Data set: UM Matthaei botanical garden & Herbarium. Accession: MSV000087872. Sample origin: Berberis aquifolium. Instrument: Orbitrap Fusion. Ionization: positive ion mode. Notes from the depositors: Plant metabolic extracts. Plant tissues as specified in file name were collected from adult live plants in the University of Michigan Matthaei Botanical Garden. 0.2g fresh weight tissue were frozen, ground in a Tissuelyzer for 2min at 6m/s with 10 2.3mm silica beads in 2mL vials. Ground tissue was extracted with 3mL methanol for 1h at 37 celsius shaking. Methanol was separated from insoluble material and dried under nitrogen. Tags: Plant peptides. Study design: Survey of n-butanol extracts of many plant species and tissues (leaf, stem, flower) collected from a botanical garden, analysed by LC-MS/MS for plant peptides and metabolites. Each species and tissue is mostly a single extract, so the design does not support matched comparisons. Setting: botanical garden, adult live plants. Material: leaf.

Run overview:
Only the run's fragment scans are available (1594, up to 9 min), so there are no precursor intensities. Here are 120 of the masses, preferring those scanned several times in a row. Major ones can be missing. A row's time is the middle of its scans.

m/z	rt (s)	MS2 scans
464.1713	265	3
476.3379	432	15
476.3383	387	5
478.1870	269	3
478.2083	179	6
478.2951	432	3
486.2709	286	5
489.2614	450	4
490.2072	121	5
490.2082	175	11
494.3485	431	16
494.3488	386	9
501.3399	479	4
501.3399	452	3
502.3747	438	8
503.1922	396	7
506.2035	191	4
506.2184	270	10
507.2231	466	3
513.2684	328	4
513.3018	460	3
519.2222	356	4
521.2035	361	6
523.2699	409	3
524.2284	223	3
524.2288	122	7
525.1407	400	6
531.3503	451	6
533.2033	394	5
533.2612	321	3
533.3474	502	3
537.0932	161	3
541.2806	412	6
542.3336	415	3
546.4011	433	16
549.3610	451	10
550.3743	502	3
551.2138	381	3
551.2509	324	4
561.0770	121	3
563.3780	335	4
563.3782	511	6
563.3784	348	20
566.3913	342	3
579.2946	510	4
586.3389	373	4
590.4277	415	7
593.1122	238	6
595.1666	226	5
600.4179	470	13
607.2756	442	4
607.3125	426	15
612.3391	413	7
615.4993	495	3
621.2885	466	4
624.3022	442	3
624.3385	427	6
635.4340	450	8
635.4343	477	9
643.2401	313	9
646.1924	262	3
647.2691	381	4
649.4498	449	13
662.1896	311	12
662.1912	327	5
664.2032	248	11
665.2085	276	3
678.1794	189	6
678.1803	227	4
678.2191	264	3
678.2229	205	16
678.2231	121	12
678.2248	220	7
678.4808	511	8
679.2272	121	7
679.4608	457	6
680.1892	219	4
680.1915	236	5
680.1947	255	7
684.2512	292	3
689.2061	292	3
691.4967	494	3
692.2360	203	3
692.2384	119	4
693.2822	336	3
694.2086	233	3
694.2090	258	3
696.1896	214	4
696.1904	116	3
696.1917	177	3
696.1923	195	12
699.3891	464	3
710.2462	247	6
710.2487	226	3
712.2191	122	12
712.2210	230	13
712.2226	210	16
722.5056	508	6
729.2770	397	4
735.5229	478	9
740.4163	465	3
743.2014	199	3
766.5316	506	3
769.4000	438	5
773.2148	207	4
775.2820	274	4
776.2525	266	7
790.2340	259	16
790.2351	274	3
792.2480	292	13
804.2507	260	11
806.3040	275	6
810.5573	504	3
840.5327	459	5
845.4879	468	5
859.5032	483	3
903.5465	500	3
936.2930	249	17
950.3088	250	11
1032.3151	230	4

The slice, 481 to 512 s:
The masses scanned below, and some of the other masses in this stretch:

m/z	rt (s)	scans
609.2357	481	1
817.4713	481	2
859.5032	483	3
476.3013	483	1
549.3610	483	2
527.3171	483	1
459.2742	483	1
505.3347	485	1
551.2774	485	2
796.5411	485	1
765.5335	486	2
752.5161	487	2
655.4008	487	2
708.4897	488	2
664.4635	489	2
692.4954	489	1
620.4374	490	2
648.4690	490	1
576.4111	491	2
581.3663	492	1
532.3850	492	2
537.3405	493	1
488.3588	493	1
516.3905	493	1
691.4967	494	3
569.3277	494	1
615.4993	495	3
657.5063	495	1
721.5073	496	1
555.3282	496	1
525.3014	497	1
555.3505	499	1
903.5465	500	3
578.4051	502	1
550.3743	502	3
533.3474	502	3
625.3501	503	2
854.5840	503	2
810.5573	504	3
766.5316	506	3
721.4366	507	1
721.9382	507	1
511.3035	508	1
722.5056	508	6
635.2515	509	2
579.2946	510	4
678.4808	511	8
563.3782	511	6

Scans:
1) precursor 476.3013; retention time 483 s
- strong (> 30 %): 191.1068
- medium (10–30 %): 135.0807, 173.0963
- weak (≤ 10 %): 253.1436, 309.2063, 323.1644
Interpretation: Likely CCCCOCCOCC(O)COc1ccc(C(C)(C)c2ccc(OCC3CO3)cc2)cc1 (C27H38O6, [M+NH4]+). Confidence 0.78. Likely class: Benzene and substituted derivatives.
Assigned peaks:
- 309.2063 C18H29O4+ from *C(C)(C)c1ccc(OCC(O)COCCOCCCC)cc1
- 191.1068 C12H15O2+ from *C(C)(C)c1ccc(OCC2CO2)cc1
- 173.0963 C12H13O+
- 135.0807 C9H11O+
Ranked candidates for C27H38O6 [M+NH4]+:
- CCCCOCCOCC(O)COc1ccc(C(C)(C)c2ccc(OCC3CO3)cc2)cc1 (78%)
- other (22%)

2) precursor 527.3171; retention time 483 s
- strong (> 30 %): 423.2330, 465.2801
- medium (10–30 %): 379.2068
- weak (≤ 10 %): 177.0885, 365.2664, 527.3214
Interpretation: Candidate ion formulas, none certain: C30H48NaO4S+, score 0.15. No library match.

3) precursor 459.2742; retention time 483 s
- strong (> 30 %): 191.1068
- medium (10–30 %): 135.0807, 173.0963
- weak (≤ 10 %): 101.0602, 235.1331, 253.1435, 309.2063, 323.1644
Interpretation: Elutes with scan 1, and the two masses fit one molecule, C27H38O6, as [M+NH4]+ there and [M+H]+ here. Likely CCCCOCCOCC(O)COc1ccc(C(C)(C)c2ccc(OCC3CO3)cc2)cc1 (C27H38O6, [M+H]+). Confidence 0.70. Likely class: Benzene and substituted derivatives.
Assigned peaks:
- 309.2063 C18H29O4+ from *C(C)(C)c1ccc(OCC(O)COCCOCCCC)cc1
- 191.1068 C12H15O2+ from *C(C)(C)c1ccc(OCC2CO2)cc1
- 173.0963 C12H13O+
- 135.0807 C9H11O+
Ranked candidates for C27H38O6 [M+H]+:
- CCCCOCCOCC(O)COc1ccc(C(C)(C)c2ccc(OCC3CO3)cc2)cc1 (70%)
- other (30%)

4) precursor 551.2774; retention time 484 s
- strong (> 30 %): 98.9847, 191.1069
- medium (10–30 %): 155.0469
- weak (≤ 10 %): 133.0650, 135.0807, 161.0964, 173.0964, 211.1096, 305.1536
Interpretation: Ion C29H44O8P+, likely [M+H]+ of C29H43O8P; structure open. Confidence 0.91.
Assigned peaks:
- 211.1096 C8H20O4P+
- 191.1069 C12H15O2+
- 173.0964 C12H13O+
- 155.0469 C4H12O4P+
- 135.0807 C9H11O+
- 98.9847 H4O4P+
Ranked candidates for C29H43O8P [M+H]+:
- CCCCOP(=O)(OCCCC)OCC(O)COc1ccc(C(C)(C)c2ccc(OCC3CO3)cc2)cc1 (in silico) (20%)
- other (80%)

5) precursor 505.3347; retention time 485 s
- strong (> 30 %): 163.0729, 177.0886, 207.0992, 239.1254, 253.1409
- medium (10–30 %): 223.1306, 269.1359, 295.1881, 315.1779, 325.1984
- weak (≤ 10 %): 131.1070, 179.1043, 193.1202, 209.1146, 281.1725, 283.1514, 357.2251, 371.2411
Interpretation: Ion formula probably C22H45N6O7+. Confidence 0.56.
Assigned peaks:
- 357.2251 C15H29N6O4+
- 325.1984 C13H29N2O7+
- 315.1779 C12H23N6O4+
- 295.1881 C12H27N2O6+
- 283.1514 C10H23N2O7+
- 281.1725 C11H25N2O6+
- 223.1306 C9H15N6O+
- 207.0992 C8H11N6O+
- 193.1202 C8H13N6+
- 179.1043 C7H11N6+
- 177.0886 C7H9N6+
- 163.0729 C6H7N6+

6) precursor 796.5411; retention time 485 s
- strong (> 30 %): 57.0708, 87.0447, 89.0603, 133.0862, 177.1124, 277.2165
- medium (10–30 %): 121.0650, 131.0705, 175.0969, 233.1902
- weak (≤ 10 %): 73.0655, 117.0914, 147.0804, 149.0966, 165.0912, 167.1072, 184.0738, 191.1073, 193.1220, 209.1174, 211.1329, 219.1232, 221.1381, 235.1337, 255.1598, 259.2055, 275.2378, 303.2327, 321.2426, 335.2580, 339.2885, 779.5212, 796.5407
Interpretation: Ion C40H78NO14+, likely [M+NH4]+ of C40H74O14; structure open. Confidence 0.98. Likely class: Benzene and substituted derivatives.
Assigned peaks:
- 796.5407 C40H78NO14+ (precursor)
- 339.2885 C21H39O3+
- 321.2426 C20H33O3+
- 277.2165 C18H29O2+
- 259.2055 C18H27O+
- 233.1902 C16H25O+
- 221.1381 C10H21O5+
- 209.1174 C12H17O3+
- 191.1073 C12H15O2+
- 177.1124 C8H17O4+
- 175.0969 C8H15O4+
- 165.0912 C10H13O2+
- 149.0966 C10H13O+
- 147.0804 C10H11O+
- 133.0862 C6H13O3+
- 131.0705 C6H11O3+
- 121.0650 C8H9O+
- 89.0603 C4H9O2+
- 87.0447 C4H7O2+
- 57.0708 C4H9+
Ranked candidates for C40H74O14 [M+NH4]+:
- Triton X-100.13, CC(C)(C)CC(C)(C)c1ccc(OCCOCCOCCOCCOCCOCCOCCOCCOCCOCCOCCOCCOCCO)cc1 (48%)
- CCCCCCCCc1ccc(OCCOCCOCCOCCOCCOCCOCCOCCOCCOCCOCCOCCOCCO)cc1 (15%)
- other (37%)

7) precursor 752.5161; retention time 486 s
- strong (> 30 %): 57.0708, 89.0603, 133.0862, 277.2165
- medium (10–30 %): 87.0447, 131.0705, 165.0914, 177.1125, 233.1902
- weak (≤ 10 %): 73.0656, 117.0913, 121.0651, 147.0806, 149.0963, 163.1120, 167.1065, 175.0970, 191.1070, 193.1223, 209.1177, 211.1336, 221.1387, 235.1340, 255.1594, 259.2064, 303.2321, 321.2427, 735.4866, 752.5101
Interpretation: Likely CC(C)(C)CC(C)(C)c1ccc(OCCOCCOCCOCCOCCOCCOCCOCCOCCOCCOCCOCCO)cc1 (C38H70O13, [M+NH4]+). Confidence 0.74. Likely class: Benzene and substituted derivatives.
Assigned peaks:
- 752.5101 C38H74NO13+ (precursor)
- 735.4866 C38H71O13+ loss of NH3
- 321.2427 C20H33O3+ from *CCOCCOCCOc1ccc(C(C)(C)CC(C)(C)C)cc1
- 277.2165 C18H29O2+ from *CCOCCOc1ccc(C(C)(C)CC(C)(C)C)cc1
- 259.2064 C18H27O+
- 233.1902 C16H25O+ from *CCOc1ccc(C(C)(C)CC(C)(C)C)cc1
- 221.1387 C10H21O5+ from *CCOCCOCCOCCOCCO
- 209.1177 C12H17O3+
- 191.1070 C12H15O2+
- 177.1125 C8H17O4+ from *CCOCCOCCOCCO
- 175.0970 C8H15O4+
- 165.0914 C10H13O2+
- 147.0806 C10H11O+
- 133.0862 C6H13O3+ from *CCOCCOCCO
- 131.0705 C6H11O3+
- 121.0651 C8H9O+
- 89.0603 C4H9O2+ from *CCOCCO
- 87.0447 C4H7O2+
- 57.0708 C4H9+ from *C(C)(C)C
Ranked candidates for C38H70O13 [M+NH4]+:
- CC(C)(C)CC(C)(C)c1ccc(OCCOCCOCCOCCOCCOCCOCCOCCOCCOCCOCCOCCO)cc1 (74%)
- CCCCCCCCc1ccc(OCCOCCOCCOCCOCCOCCOCCOCCOCCOCCOCCOCCO)cc1 (4%)
- other (22%)

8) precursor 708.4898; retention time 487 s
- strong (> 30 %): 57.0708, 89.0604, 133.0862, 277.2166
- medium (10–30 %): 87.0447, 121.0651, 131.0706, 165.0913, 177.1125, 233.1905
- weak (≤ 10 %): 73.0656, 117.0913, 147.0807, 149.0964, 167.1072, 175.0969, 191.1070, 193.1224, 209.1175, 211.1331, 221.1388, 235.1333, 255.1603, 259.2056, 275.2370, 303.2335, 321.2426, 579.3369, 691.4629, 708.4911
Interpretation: [M+NH4]+ of C36H66O12; best candidate, uncertain: Octoxynol-11, CC(C)(C)CC(C)(C)c1ccc(OCCOCCOCCOCCOCCOCCOCCOCCOCCOCCOCCO)cc1. Confidence 0.65. Likely class: Benzene and substituted derivatives.
Assigned peaks:
- 708.4911 C36H70NO12+ (precursor)
- 691.4629 C36H67O12+ loss of NH3
- 321.2426 C20H33O3+
- 277.2166 C18H29O2+
- 259.2056 C18H27O+
- 233.1905 C16H25O+
- 221.1388 C10H21O5+
- 209.1175 C12H17O3+
- 191.1070 C12H15O2+
- 177.1125 C8H17O4+
- 175.0969 C8H15O4+
- 165.0913 C10H13O2+
- 147.0807 C10H11O+
- 133.0862 C6H13O3+
- 131.0706 C6H11O3+
- 121.0651 C8H9O+
- 89.0604 C4H9O2+
- 87.0447 C4H7O2+
- 57.0708 C4H9+
Ranked candidates for C36H66O12 [M+NH4]+:
- Octoxynol-11, CC(C)(C)CC(C)(C)c1ccc(OCCOCCOCCOCCOCCOCCOCCOCCOCCOCCOCCO)cc1 (65%)
- CCCCCCCCc1ccc(OCCOCCOCCOCCOCCOCCOCCOCCOCCOCCOCCO)cc1 (3%)
- other (32%)

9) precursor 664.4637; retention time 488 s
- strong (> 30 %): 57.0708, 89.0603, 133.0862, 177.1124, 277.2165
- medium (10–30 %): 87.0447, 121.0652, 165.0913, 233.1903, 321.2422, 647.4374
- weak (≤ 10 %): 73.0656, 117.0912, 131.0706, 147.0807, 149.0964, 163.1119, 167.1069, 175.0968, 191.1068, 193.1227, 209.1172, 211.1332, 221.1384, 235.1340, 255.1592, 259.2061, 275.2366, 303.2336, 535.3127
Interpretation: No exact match. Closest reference: Nonoxynol-9, CCCCCCCCCc1ccc(OCCOCCOCCOCCOCCOCCOCCOCCOCCO)cc1 ([M+NH4]+ 634.4525), shifted by +30.0106 (+CH2O). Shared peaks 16, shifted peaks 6. Ion C34H66NO11+, neutral C34H62O11. The formula is firmer than the structure.
Assigned peaks:
- 647.4374 C34H63O11+ loss of NH3
- 321.2422 C20H33O3+
- 303.2336 C20H31O2+
- 277.2165 C18H29O2+
- 221.1384 C10H21O5+
- 211.1332 C12H19O3+
- 209.1172 C12H17O3+
- 193.1227 C12H17O2+
- 191.1068 C12H15O2+
- 177.1124 C8H17O4+
- 175.0968 C8H15O4+
- 165.0913 C10H13O2+
- 163.1119 C11H15O+
- 149.0964 C10H13O+
- 147.0807 C10H11O+
- 133.0862 C6H13O3+
- 131.0706 C6H11O3+
- 121.0652 C8H9O+
- 89.0603 C4H9O2+
- 87.0447 C4H7O2+
- 57.0708 C4H9+

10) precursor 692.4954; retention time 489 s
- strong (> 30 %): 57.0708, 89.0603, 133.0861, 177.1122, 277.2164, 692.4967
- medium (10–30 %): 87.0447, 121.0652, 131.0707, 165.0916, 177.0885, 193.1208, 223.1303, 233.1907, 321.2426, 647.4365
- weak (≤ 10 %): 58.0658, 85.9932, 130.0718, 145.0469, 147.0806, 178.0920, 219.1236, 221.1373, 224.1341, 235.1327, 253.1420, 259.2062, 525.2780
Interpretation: Ion C36H70NO11+, likely [M+NH4]+ of C36H66O11; structure open. This scan alone may not settle the call. Confidence 0.75.
Assigned peaks:
- 692.4967 C36H70NO11+ (precursor)
- 647.4365 C34H63O11+ loss of C2H7N
- 321.2426 C20H33O3+
- 277.2164 C18H29O2+
- 259.2062 C18H27O+
- 235.1327 C14H19O3+
- 233.1907 C16H25O+
- 219.1236 C10H19O5+
- 177.1122 C8H17O4+
- 165.0916 C10H13O2+
- 147.0806 C10H11O+
- 133.0861 C6H13O3+
- 131.0707 C6H11O3+
- 121.0652 C8H9O+
- 89.0603 C4H9O2+
- 87.0447 C4H7O2+
- 57.0708 C4H9+

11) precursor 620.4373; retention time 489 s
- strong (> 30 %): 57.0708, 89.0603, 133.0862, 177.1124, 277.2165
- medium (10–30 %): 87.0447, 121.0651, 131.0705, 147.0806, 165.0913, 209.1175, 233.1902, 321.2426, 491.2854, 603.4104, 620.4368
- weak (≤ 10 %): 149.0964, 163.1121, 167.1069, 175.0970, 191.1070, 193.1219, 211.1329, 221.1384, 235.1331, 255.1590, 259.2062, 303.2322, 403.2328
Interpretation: Level 3: related to the [M+NH4]+ ion of Nonoxynol-9, CCCCCCCCCc1ccc(OCCOCCOCCOCCOCCOCCOCCOCCOCCO)cc1, with -CH2 (-14.0157 Da). (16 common, 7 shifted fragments) So [M+NH4]+ of C32H58O10. Suggests one CH2 fewer (demethylated form or lower homolog). The scaffold is a hypothesis.
Assigned peaks:
- 620.4368 C32H62NO10+ (precursor)
- 603.4104 C32H59O10+ loss of NH3
- 491.2854 C24H43O10+
- 321.2426 C20H33O3+
- 277.2165 C18H29O2+
- 259.2062 C18H27O+
- 233.1902 C16H25O+
- 221.1384 C10H21O5+
- 211.1329 C12H19O3+
- 209.1175 C12H17O3+
- 193.1219 C12H17O2+
- 191.1070 C12H15O2+
- 177.1124 C8H17O4+
- 175.0970 C8H15O4+
- 165.0913 C10H13O2+
- 163.1121 C11H15O+
- 149.0964 C10H13O+
- 147.0806 C10H11O+
- 133.0862 C6H13O3+
- 131.0705 C6H11O3+
- 121.0651 C8H9O+
- 89.0603 C4H9O2+
- 87.0447 C4H7O2+
- 57.0708 C4H9+

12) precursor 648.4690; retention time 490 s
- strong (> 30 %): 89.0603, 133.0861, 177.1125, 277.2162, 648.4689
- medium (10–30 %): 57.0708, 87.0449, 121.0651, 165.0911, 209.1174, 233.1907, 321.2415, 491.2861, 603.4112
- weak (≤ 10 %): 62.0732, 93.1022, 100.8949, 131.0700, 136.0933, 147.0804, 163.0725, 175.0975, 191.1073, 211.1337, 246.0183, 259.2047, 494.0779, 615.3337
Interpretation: Ion C34H66NO10+, likely [M+NH4]+ of C34H62O10; structure open. Confidence 0.95. Likely class: Benzene and substituted derivatives.
Assigned peaks:
- 648.4689 C34H66NO10+ (precursor)
- 603.4112 C32H59O10+ loss of C2H7N
- 491.2861 C24H43O10+
- 321.2415 C20H33O3+
- 277.2162 C18H29O2+
- 259.2047 C18H27O+
- 233.1907 C16H25O+
- 211.1337 C12H19O3+
- 209.1174 C12H17O3+
- 191.1073 C12H15O2+
- 175.0975 C8H15O4+
- 165.0911 C10H13O2+
- 147.0804 C10H11O+
- 131.0700 C6H11O3+
- 121.0651 C8H9O+
- 87.0449 C4H7O2+
- 57.0708 C4H9+
Ranked candidates for C34H62O10 [M+NH4]+:
- CCOCCOCCOCCOCCOCCOCCOCCOCCOCCOc1ccc(C(C)(C)CC(C)(C)C)cc1 (in silico) (19%)
- other (81%)

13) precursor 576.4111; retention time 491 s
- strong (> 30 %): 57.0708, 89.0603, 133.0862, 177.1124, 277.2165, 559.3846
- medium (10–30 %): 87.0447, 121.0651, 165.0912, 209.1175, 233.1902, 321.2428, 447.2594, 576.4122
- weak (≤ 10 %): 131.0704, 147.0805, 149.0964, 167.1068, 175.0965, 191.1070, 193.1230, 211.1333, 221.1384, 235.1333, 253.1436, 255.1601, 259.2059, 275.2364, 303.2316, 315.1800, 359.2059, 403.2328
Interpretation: [M+NH4]+ of C30H54O9; best candidate, uncertain: Anapoe-X-114, CC(C)(C)CC(C)(C)c1ccc(OCCOCCOCCOCCOCCOCCOCCOCCO)cc1. Confidence 0.54.
Assigned peaks:
- 576.4122 C30H58NO9+ (precursor)
- 559.3846 C30H55O9+ loss of NH3
- 447.2594 C22H39O9+
- 359.2059 C18H31O7+
- 277.2165 C18H29O2+
- 259.2059 C18H27O+
- 233.1902 C16H25O+
- 221.1384 C10H21O5+
- 211.1333 C12H19O3+
- 209.1175 C12H17O3+
- 191.1070 C12H15O2+
- 177.1124 C8H17O4+
- 175.0965 C8H15O4+
- 165.0912 C10H13O2+
- 147.0805 C10H11O+
- 133.0862 C6H13O3+
- 131.0704 C6H11O3+
- 121.0651 C8H9O+
- 89.0603 C4H9O2+
- 87.0447 C4H7O2+
- 57.0708 C4H9+
Ranked candidates for C30H54O9 [M+NH4]+:
- Anapoe-X-114, CC(C)(C)CC(C)(C)c1ccc(OCCOCCOCCOCCOCCOCCOCCOCCO)cc1 (54%)
- CCCCCCCCc1ccc(OCCOCCOCCOCCOCCOCCOCCOCCO)cc1 (11%)
- other (35%)

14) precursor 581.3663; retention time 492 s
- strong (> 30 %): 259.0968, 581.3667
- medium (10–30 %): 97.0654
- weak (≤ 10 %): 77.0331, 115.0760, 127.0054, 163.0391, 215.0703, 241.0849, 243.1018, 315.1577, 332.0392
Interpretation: Appears at about the same time as scan 13, and together they fit one molecule, C30H54O9, as [M+NH4]+ there and [M+Na]+ here. So this ion is probably C30H54NaO9+.
Assigned peaks:
- 581.3667 C30H54NaO9+ (precursor)
- 259.0968 C15H15O4+
- 243.1018 C15H15O3+
- 215.0703 C13H11O3+
- 163.0391 C9H7O3+
- 115.0760 C6H11O2+
- 97.0654 C6H9O+

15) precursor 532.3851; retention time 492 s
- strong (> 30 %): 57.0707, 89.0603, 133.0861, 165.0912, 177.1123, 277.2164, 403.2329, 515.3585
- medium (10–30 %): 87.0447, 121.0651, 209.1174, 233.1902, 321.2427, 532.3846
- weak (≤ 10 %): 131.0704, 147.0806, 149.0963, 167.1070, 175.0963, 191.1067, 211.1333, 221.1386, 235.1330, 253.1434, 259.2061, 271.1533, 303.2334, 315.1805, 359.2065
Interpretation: Likely CC(C)(C)CC(C)(C)c1ccc(OCCOCCOCCOCCOCCOCCOCCO)cc1 (C28H50O8, [M+NH4]+). Confidence 0.79. Likely class: Benzene and substituted derivatives.
Assigned peaks:
- 532.3846 C28H54NO8+ (precursor)
- 515.3585 C28H51O8+ loss of NH3
- 403.2329 C20H35O8+ from *c1ccc(OCCOCCOCCOCCOCCOCCOCCO)cc1
- 359.2065 C18H31O7+
- 315.1805 C16H27O6+
- 277.2164 C18H29O2+ from *CCOCCOc1ccc(C(C)(C)CC(C)(C)C)cc1
- 259.2061 C18H27O+
- 233.1902 C16H25O+ from *CCOc1ccc(C(C)(C)CC(C)(C)C)cc1
- 211.1333 C12H19O3+
- 209.1174 C12H17O3+
- 191.1067 C12H15O2+
- 165.0912 C10H13O2+
- 147.0806 C10H11O+
- 131.0704 C6H11O3+
- 121.0651 C8H9O+
- 87.0447 C4H7O2+
- 57.0707 C4H9+ from *C(C)(C)C
Ranked candidates for C28H50O8 [M+NH4]+:
- CC(C)(C)CC(C)(C)c1ccc(OCCOCCOCCOCCOCCOCCOCCO)cc1 (79%)
- other (21%)

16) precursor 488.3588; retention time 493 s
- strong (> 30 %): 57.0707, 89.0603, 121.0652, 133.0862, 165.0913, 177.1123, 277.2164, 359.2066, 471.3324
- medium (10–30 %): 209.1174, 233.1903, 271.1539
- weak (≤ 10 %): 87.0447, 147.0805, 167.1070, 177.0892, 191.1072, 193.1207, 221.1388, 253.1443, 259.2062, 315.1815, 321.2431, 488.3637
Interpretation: Likely CC(C)(C)CC(C)(C)c1ccc(OCCOCCOCCOCCOCCOCCO)cc1 (C26H46O7, [M+NH4]+). Confidence 0.78. Likely class: Benzene and substituted derivatives.
Assigned peaks:
- 488.3637 C26H50NO7+ (precursor)
- 471.3324 C26H47O7+ loss of NH3
- 359.2066 C18H31O7+ from *c1ccc(OCCOCCOCCOCCOCCOCCO)cc1
- 315.1815 C16H27O6+
- 271.1539 C14H23O5+
- 253.1443 C14H21O4+
- 233.1903 C16H25O+ from *CCOc1ccc(C(C)(C)CC(C)(C)C)cc1
- 209.1174 C12H17O3+
- 191.1072 C12H15O2+
- 165.0913 C10H13O2+
- 147.0805 C10H11O+
- 121.0652 C8H9O+
- 87.0447 C4H7O2+
- 57.0707 C4H9+ from *C(C)(C)C
Ranked candidates for C26H46O7 [M+NH4]+:
- CC(C)(C)CC(C)(C)c1ccc(OCCOCCOCCOCCOCCOCCO)cc1 (78%)
- other (22%)

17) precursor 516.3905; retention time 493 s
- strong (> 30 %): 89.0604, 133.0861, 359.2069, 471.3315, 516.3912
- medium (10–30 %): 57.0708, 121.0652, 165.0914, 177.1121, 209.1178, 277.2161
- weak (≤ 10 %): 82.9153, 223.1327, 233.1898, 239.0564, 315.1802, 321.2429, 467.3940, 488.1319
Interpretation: Ion C28H54NO7+, likely [M+NH4]+ of C28H50O7; structure open. Confidence 0.91.
Assigned peaks:
- 516.3912 C28H54NO7+ (precursor)
- 471.3315 C26H47O7+ loss of C2H7N
- 359.2069 C18H31O7+
- 315.1802 C16H27O6+
- 277.2161 C18H29O2+
- 233.1898 C16H25O+
- 223.1327 C13H19O3+
- 209.1178 C12H17O3+
- 165.0914 C10H13O2+
- 121.0652 C8H9O+
- 57.0708 C4H9+

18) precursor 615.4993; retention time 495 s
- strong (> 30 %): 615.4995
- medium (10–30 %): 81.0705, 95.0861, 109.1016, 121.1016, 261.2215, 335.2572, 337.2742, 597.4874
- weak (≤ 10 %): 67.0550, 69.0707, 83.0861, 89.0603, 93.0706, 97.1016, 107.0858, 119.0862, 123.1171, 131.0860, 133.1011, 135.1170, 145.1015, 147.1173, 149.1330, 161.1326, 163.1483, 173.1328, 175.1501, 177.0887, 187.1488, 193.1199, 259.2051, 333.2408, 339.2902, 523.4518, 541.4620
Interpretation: Ion C39H67O5+, likely [M+H]+ of C39H66O5; structure open. Confidence 0.95. Likely class: Glycerolipids.
Assigned peaks:
- 615.4995 C39H67O5+ (precursor)
- 597.4874 C39H65O4+ loss of H2O
- 541.4620 C36H61O3+ loss of C3H6O2
- 523.4518 C36H59O2+ loss of C3H8O3
- 339.2902 C21H39O3+
- 337.2742 C21H37O3+
- 335.2572 C21H35O3+
- 261.2215 C18H29O+
- 259.2051 C18H27O+
- 187.1488 C14H19+
- 173.1328 C13H17+
- 163.1483 C12H19+
- 161.1326 C12H17+
- 149.1330 C11H17+
- 147.1173 C11H15+
- 145.1015 C11H13+
- 135.1170 C10H15+
- 133.1011 C10H13+
- 131.0860 C10H11+
- 123.1171 C9H15+
- 121.1016 C9H13+
- 119.0862 C9H11+
- 109.1016 C8H13+
- 107.0858 C8H11+
- 97.1016 C7H13+
- 95.0861 C7H11+
- 93.0706 C7H9+
- 83.0861 C6H11+
- 81.0705 C6H9+
- 69.0707 C5H9+
- 67.0550 C5H7+

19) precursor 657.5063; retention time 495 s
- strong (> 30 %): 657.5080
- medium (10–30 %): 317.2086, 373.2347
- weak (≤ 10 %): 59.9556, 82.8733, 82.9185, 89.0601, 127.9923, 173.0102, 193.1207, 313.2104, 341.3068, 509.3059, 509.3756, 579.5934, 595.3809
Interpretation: Ion formula probably C39H70NaO6+.
Assigned peaks:
- 657.5080 C39H70NaO6+ (precursor)
- 373.2347 C21H34NaO4+
- 341.3068 C21H41O3+
- 317.2086 C18H30NaO3+
- 193.1207 C10H18NaO2+

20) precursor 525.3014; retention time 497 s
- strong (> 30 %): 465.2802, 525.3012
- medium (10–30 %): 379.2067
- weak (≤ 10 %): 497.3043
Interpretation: Mass differences fit C2H4O2 to 465.2802. Candidate ion formulas, none certain: C35H41O4+, score 0.29. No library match.

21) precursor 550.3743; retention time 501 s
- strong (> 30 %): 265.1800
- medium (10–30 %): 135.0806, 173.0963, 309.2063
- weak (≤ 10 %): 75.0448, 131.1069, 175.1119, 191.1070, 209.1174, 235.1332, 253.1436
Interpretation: [M+NH4]+ of C31H48O7; best candidate, uncertain: CCCCOCCOCC(O)COc1ccc(C(C)(C)c2ccc(OCC(O)COCCCC)cc2)cc1. Confidence 0.65. Likely class: Benzene and substituted derivatives.
Assigned peaks:
- 309.2063 C18H29O4+
- 265.1800 C16H25O3+
- 253.1436 C14H21O4+
- 173.0963 C12H13O+
- 135.0806 C9H11O+
- 131.1069 C7H15O2+
Ranked candidates for C31H48O7 [M+NH4]+:
- CCCCOCCOCC(O)COc1ccc(C(C)(C)c2ccc(OCC(O)COCCCC)cc2)cc1 (65%)
- CC(C)COCCOCC(O)COc1ccc(C(C)(C)c2ccc(OCC(O)COCC(C)C)cc2)cc1 (in silico) (3%)
- other (32%)

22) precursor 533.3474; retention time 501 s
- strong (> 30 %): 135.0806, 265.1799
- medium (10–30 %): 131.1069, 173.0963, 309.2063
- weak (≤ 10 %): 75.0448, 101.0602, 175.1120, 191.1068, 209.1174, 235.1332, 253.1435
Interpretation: Elutes with scan 21, and the two masses fit one molecule, C31H48O7, as [M+NH4]+ there and [M+H]+ here. Likely CCCCOCCOCC(O)COc1ccc(C(C)(C)c2ccc(OCC(O)COCCCC)cc2)cc1 (C31H48O7, [M+H]+). Confidence 0.74. Likely class: Benzene and substituted derivatives.
Assigned peaks:
- 309.2063 C18H29O4+ from *C(C)(C)c1ccc(OCC(O)COCCOCCCC)cc1
- 265.1799 C16H25O3+ from *C(C)(C)c1ccc(OCC(O)COCCCC)cc1
- 253.1435 C14H21O4+
- 175.1120 C12H15O+
- 173.0963 C12H13O+
- 135.0806 C9H11O+
- 131.1069 C7H15O2+
- 75.0448 C3H7O2+
Ranked candidates for C31H48O7 [M+H]+:
- CCCCOCCOCC(O)COc1ccc(C(C)(C)c2ccc(OCC(O)COCCCC)cc2)cc1 (74%)
- other (26%)

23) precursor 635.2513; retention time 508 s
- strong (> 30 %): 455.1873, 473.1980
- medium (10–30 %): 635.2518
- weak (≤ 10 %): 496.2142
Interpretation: Mass differences fit C6H10O5 to 473.1980, C6H12O6 to 455.1873. No confident formula. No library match.

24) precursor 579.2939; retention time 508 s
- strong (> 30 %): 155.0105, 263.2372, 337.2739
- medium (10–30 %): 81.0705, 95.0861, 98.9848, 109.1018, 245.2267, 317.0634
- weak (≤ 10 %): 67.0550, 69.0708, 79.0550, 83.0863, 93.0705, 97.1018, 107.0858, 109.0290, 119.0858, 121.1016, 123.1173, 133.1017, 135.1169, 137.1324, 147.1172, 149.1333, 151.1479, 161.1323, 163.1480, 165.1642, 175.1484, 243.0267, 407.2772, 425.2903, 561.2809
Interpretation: Ion formula probably C27H48O11P+. Confidence 0.81. Likely class: Glycerophospholipids.
Assigned peaks:
- 425.2903 C24H41O6+
- 337.2739 C21H37O3+
- 317.0634 C9H18O10P+
- 263.2372 C18H31O+
- 245.2267 C18H29+
- 163.1480 C12H19+
- 161.1323 C12H17+
- 155.0105 C3H8O5P+
- 151.1479 C11H19+
- 149.1333 C11H17+
- 147.1172 C11H15+
- 137.1324 C10H17+
- 135.1169 C10H15+
- 133.1017 C10H13+
- 123.1173 C9H15+
- 121.1016 C9H13+
- 109.1018 C8H13+
- 107.0858 C8H11+
- 98.9848 H4O4P+
- 95.0861 C7H11+
- 83.0863 C6H11+
- 81.0705 C6H9+
- 67.0550 C5H7+

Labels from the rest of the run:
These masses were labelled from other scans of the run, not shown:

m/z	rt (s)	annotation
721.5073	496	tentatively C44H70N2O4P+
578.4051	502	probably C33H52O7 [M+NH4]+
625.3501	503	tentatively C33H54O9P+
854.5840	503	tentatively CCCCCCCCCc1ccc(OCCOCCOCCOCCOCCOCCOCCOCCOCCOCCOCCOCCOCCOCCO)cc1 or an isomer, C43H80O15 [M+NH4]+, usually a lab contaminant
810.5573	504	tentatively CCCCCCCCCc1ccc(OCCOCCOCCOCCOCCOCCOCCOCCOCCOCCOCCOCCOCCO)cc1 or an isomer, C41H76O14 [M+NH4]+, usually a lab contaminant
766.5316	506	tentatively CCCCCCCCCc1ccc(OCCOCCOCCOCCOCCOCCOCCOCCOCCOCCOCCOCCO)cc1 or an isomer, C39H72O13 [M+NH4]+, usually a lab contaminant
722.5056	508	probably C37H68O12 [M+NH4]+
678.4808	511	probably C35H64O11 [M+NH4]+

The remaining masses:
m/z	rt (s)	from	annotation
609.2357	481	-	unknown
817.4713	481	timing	probably [M+K]+ of the molecule that gives 796.5411 (C40H74O14), in a PEG-type series, so probably a contaminant
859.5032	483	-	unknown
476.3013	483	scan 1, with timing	probably [M+NH4]+ of the molecule that gives 459.2742 (C27H38O6), usually a lab contaminant
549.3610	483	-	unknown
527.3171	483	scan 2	unknown
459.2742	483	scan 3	likely CCCCOCCOCC(O)COc1ccc(C(C)(C)c2ccc(OCC3CO3)cc2)cc1, C27H38O6 [M+H]+, usually a lab contaminant
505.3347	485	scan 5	tentatively C22H45N6O7+
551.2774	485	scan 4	probably C29H43O8P [M+H]+
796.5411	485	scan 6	probably C40H74O14 [M+NH4]+, in a PEG-type series, so probably a contaminant
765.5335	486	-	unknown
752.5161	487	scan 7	likely CC(C)(C)CC(C)(C)c1ccc(OCCOCCOCCOCCOCCOCCOCCOCCOCCOCCOCCOCCO)cc1, C38H70O13 [M+NH4]+, usually a lab contaminant
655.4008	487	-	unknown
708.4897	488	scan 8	tentatively Octoxynol-11, C36H66O12 [M+NH4]+, usually a lab contaminant
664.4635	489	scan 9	probably C34H62O11 [M+NH4]+, in a PEG-type series, so probably a contaminant
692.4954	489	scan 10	probably C36H66O11 [M+NH4]+
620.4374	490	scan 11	probably C32H58O10 [M+NH4]+, in a PEG-type series, so probably a contaminant
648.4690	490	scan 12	probably C34H62O10 [M+NH4]+
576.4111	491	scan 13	tentatively Anapoe-X-114, C30H54O9 [M+NH4]+, usually a lab contaminant
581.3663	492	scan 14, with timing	probably [M+Na]+ of the molecule that gives 576.4111 (tentatively Anapoe-X-114), usually a lab contaminant
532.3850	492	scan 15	likely CC(C)(C)CC(C)(C)c1ccc(OCCOCCOCCOCCOCCOCCOCCO)cc1, C28H50O8 [M+NH4]+, usually a lab contaminant
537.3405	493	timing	probably [M+Na]+ of the molecule that gives 532.3850 (C28H50O8), usually a lab contaminant
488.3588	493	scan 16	likely CC(C)(C)CC(C)(C)c1ccc(OCCOCCOCCOCCOCCOCCO)cc1, C26H46O7 [M+NH4]+, usually a lab contaminant
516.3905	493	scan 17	probably C28H50O7 [M+NH4]+
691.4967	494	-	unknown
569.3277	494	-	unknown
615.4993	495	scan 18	probably C39H66O5 [M+H]+
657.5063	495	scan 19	tentatively C39H70NaO6+
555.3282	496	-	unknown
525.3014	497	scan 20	unknown
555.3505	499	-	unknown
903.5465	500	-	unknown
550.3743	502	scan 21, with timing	probably [M+NH4]+ of the molecule that gives 533.3474 (C31H48O7), usually a lab contaminant
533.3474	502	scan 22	likely CCCCOCCOCC(O)COc1ccc(C(C)(C)c2ccc(OCC(O)COCCCC)cc2)cc1, C31H48O7 [M+H]+, usually a lab contaminant
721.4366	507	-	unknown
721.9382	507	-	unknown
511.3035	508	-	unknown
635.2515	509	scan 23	unknown
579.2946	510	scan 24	tentatively C27H48O11P+
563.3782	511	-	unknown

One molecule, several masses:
- At 483 s, 2 masses probably come from one molecule, likely CCCCOCCOCC(O)COc1ccc(C(C)(C)c2ccc(OCC3CO3)cc2)cc1 (C27H38O6), usually a lab contaminant: 459.2742 [M+H]+ and 476.3013 [M+NH4]+.
- At 485 s, 2 masses probably come from one molecule, C40H74O14, in a PEG-type series, so probably a contaminant: 796.5411 [M+NH4]+ and 817.4713 [M+K]+.
- At 491 s, 2 masses probably come from one molecule, tentatively Anapoe-X-114 (C30H54O9), usually a lab contaminant: 576.4111 [M+NH4]+ and 581.3663 [M+Na]+.
- At 492 s, 2 masses probably come from one molecule, likely CC(C)(C)CC(C)(C)c1ccc(OCCOCCOCCOCCOCCOCCOCCO)cc1 (C28H50O8), usually a lab contaminant: 532.3850 [M+NH4]+ and 537.3405 [M+Na]+.
- At 502 s, 2 masses probably come from one molecule, likely CCCCOCCOCC(O)COc1ccc(C(C)(C)c2ccc(OCC(O)COCCCC)cc2)cc1 (C31H48O7), usually a lab contaminant: 533.3474 [M+H]+ and 550.3743 [M+NH4]+.